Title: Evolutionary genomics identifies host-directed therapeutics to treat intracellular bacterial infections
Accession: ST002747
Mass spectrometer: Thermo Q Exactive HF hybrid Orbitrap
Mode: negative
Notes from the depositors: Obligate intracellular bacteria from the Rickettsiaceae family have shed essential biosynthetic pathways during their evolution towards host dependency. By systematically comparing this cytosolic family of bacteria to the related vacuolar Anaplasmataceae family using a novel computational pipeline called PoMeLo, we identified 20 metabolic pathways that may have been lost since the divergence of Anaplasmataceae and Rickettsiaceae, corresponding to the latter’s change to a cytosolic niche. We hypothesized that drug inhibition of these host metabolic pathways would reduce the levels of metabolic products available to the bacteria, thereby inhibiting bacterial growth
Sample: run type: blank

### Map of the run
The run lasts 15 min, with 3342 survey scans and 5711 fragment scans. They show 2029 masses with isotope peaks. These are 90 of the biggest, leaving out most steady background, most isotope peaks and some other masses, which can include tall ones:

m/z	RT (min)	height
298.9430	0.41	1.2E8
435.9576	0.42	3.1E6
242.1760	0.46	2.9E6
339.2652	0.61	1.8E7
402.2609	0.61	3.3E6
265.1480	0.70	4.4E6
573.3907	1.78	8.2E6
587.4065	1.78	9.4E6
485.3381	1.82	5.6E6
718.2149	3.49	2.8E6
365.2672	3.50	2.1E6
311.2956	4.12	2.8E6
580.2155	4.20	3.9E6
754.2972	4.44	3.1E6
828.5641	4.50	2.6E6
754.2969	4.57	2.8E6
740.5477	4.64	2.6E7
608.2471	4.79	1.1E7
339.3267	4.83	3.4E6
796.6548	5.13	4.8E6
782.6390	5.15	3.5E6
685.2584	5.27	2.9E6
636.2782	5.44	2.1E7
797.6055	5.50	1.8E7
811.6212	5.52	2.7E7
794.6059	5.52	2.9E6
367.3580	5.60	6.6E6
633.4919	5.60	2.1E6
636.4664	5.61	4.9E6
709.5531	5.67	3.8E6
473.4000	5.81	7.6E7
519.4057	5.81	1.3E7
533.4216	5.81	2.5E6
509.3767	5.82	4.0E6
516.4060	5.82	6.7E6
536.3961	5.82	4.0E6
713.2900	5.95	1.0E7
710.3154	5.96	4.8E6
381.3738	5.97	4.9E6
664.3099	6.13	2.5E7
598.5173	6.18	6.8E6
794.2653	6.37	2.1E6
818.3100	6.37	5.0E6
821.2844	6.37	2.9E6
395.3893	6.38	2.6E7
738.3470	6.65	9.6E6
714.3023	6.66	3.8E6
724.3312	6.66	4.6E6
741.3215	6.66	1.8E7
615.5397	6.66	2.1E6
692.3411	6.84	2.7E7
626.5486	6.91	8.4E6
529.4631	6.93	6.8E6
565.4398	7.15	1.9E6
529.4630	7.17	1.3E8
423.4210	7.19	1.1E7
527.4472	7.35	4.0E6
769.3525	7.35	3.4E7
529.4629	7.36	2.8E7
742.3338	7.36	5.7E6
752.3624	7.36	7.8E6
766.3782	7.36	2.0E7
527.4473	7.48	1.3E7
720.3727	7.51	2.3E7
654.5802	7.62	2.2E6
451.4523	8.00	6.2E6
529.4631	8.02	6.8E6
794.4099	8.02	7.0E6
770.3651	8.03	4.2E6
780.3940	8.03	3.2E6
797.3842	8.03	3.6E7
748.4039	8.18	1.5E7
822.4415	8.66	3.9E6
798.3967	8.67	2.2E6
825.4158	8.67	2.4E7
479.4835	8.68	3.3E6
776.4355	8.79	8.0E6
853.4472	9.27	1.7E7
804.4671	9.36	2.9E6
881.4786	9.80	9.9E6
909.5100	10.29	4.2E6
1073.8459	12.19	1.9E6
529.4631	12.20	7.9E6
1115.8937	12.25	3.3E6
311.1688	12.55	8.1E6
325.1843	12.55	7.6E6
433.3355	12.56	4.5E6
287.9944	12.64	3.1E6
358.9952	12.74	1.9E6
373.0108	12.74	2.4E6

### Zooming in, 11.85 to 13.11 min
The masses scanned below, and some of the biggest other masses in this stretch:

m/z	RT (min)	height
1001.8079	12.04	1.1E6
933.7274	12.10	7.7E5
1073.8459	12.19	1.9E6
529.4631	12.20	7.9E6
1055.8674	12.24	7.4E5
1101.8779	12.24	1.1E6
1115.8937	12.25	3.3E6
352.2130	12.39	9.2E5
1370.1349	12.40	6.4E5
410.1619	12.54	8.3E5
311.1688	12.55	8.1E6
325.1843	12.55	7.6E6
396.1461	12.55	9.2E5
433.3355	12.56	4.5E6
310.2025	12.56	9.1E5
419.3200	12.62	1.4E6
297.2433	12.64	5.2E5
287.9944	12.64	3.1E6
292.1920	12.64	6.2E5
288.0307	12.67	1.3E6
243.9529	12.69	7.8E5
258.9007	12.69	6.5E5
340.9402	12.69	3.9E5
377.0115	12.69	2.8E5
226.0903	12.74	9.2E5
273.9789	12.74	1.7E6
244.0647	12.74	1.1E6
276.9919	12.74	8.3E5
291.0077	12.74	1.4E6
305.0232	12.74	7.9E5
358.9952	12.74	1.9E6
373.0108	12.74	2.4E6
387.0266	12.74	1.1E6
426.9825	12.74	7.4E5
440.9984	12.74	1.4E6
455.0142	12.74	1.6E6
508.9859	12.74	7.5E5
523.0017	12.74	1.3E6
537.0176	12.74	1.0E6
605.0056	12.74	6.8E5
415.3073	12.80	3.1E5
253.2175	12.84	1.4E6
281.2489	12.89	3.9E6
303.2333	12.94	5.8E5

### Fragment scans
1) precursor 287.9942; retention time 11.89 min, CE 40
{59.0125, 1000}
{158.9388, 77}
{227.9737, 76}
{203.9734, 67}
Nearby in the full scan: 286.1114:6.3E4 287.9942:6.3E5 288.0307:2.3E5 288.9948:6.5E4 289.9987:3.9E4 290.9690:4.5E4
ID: Candidate ion formulas, none certain: C8H8N3O5P2-, score 0.40. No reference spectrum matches.

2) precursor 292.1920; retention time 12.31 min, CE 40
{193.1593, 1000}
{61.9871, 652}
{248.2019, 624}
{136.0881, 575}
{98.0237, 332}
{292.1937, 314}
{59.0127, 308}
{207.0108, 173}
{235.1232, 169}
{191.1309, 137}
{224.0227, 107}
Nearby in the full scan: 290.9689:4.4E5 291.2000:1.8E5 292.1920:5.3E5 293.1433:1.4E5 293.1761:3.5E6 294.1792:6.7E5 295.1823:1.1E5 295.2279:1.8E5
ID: Neutral losses: CO2 to 248.2019. No confident formula. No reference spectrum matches.

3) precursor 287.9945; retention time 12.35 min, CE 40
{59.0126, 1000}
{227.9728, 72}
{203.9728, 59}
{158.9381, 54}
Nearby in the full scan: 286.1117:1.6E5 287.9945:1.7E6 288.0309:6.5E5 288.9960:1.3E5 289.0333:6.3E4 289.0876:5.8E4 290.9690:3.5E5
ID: Candidate ion formulas, none certain: C8H8N3O5P2-, score 0.47. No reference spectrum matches.

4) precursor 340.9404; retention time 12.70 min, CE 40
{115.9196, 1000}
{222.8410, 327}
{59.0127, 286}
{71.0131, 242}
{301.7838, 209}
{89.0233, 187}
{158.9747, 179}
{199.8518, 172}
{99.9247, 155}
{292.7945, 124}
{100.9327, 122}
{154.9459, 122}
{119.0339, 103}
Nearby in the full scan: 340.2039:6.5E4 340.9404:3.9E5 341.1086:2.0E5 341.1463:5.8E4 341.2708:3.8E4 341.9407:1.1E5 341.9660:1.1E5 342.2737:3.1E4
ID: Likely inorganic or metal-containing ion. Estimated probability 0.65.

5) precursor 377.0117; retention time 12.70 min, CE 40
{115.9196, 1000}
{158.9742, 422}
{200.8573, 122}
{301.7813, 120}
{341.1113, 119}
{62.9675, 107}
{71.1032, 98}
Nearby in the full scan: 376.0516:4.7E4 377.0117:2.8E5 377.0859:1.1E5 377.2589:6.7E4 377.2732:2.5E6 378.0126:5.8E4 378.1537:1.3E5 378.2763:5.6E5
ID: Likely inorganic or metal-containing ion. Estimated probability 0.65. The spectrum may be mixed.

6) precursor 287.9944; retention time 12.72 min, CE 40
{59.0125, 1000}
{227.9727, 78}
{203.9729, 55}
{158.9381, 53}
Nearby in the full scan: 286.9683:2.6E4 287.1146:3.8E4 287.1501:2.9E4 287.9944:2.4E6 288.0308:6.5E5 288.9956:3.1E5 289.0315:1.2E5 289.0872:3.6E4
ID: Candidate ion formulas, none certain: C8H8N3O5P2-, score 0.44. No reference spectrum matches.

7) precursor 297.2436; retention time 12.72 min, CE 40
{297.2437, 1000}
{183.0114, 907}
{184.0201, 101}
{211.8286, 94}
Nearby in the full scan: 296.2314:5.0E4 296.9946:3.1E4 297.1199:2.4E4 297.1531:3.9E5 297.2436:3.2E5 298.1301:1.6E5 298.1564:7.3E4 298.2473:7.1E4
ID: Ion C18H33O3-, likely [M-H]- of C18H34O3; structure open. The spectrum may be mixed.

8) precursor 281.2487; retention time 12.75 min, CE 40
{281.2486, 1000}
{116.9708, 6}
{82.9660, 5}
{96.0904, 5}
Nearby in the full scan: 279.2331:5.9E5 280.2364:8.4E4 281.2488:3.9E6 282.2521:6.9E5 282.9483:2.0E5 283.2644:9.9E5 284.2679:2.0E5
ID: Ion formula probably C18H33O2-.

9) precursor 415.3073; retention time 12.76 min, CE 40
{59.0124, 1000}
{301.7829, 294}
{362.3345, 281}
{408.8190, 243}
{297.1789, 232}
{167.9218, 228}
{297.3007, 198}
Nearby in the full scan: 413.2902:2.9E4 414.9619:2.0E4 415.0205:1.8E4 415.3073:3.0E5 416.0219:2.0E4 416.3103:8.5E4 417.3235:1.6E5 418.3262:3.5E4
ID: Ion formula probably C23H43O6-. A better scan would help confirm this. Some main peaks are unassigned, so the spectrum may be mixed.

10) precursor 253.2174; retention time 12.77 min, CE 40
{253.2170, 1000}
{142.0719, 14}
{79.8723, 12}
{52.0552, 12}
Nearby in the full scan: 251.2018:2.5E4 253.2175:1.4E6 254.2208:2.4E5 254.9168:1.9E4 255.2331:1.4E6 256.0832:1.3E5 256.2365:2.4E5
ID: Ion formula probably C16H29O2-.

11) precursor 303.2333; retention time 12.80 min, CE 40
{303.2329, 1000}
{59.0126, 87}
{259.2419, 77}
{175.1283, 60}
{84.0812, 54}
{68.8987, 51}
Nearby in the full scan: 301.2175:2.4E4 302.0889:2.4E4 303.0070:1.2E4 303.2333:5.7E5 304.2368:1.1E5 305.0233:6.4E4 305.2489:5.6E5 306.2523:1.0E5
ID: Ion C20H31O2-, likely [M-H]- of C20H32O2; structure open.

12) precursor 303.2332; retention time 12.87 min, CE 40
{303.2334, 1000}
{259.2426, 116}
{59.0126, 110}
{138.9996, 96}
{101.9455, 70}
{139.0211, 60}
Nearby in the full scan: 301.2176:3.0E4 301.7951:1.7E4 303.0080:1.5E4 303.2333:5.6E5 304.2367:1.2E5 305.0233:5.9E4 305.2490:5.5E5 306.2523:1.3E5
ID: Ion C20H31O2-, likely [M-H]- of C20H32O2; structure open.

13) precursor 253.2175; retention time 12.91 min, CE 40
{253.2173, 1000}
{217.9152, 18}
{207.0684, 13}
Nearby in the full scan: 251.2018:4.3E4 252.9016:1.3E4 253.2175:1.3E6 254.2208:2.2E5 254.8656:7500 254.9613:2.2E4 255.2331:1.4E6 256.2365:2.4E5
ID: Ion formula probably C16H29O2-. A better scan would help confirm this.

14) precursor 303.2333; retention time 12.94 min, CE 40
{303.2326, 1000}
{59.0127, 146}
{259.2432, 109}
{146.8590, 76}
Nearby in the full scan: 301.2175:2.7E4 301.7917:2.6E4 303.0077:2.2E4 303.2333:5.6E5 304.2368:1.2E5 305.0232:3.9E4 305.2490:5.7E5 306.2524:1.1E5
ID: Ion C20H31O2-, likely [M-H]- of C20H32O2; structure open.

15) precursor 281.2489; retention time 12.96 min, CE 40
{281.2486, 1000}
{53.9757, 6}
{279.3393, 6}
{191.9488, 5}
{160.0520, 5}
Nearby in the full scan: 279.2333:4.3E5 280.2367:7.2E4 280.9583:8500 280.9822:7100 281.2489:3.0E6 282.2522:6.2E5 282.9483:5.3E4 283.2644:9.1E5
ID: Ion formula probably C18H33O2-. A better scan would help confirm this.

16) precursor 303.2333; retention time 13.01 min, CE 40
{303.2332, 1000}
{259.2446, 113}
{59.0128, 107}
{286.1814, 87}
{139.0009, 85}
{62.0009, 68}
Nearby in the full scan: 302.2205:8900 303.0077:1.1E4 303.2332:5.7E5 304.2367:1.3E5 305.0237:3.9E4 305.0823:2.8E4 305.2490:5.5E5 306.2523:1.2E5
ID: Ion C20H31O2-, likely [M-H]- of C20H32O2; structure open.

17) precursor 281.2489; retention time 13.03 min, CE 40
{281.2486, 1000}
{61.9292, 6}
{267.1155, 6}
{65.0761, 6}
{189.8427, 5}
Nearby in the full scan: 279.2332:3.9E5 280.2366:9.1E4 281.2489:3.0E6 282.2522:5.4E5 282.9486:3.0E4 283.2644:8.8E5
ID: Ion formula probably C18H33O2-.

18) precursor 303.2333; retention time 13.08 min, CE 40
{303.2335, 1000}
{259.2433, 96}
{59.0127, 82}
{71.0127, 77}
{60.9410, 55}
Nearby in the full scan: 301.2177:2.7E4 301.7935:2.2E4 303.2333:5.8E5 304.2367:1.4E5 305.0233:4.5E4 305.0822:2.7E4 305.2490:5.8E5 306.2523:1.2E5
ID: Ion C20H31O2-, likely [M-H]- of C20H32O2; structure open.

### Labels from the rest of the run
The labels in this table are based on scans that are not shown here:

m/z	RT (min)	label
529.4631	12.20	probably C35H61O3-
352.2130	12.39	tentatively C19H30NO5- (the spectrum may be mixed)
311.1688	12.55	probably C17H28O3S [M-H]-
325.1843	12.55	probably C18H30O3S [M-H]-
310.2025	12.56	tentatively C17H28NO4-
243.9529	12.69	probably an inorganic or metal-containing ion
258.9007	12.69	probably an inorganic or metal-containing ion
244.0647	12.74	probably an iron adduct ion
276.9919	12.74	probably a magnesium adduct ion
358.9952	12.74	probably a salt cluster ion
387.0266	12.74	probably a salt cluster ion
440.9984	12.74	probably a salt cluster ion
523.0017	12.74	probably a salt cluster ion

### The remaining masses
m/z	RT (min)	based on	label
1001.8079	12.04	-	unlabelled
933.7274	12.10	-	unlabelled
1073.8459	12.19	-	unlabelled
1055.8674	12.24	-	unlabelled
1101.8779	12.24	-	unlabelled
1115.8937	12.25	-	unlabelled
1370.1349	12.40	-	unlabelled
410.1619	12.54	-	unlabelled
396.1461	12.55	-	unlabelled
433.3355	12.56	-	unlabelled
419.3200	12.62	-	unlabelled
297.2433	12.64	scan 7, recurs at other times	probably C18H34O3 [M-H]- (the spectrum may be mixed) (perhaps background, or a peak's tail)
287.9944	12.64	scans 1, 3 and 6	unlabelled
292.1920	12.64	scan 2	unlabelled
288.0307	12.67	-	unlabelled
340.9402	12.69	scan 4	probably an inorganic or metal-containing ion
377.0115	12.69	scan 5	probably an inorganic or metal-containing ion
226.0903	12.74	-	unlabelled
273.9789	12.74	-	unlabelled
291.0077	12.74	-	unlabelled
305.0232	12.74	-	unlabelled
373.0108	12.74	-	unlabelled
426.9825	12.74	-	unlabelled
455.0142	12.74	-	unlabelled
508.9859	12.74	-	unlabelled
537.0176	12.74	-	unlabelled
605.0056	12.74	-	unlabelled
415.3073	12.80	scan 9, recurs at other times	tentatively C23H43O6- (the spectrum may be mixed) (perhaps background, or a peak's tail)
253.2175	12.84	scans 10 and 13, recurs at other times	tentatively C16H29O2- (perhaps background, or a peak's tail)
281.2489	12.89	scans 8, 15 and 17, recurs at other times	tentatively C18H33O2- (perhaps background, or a peak's tail)
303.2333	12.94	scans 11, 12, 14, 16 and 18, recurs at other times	probably C20H32O2 [M-H]- (perhaps background, or a peak's tail)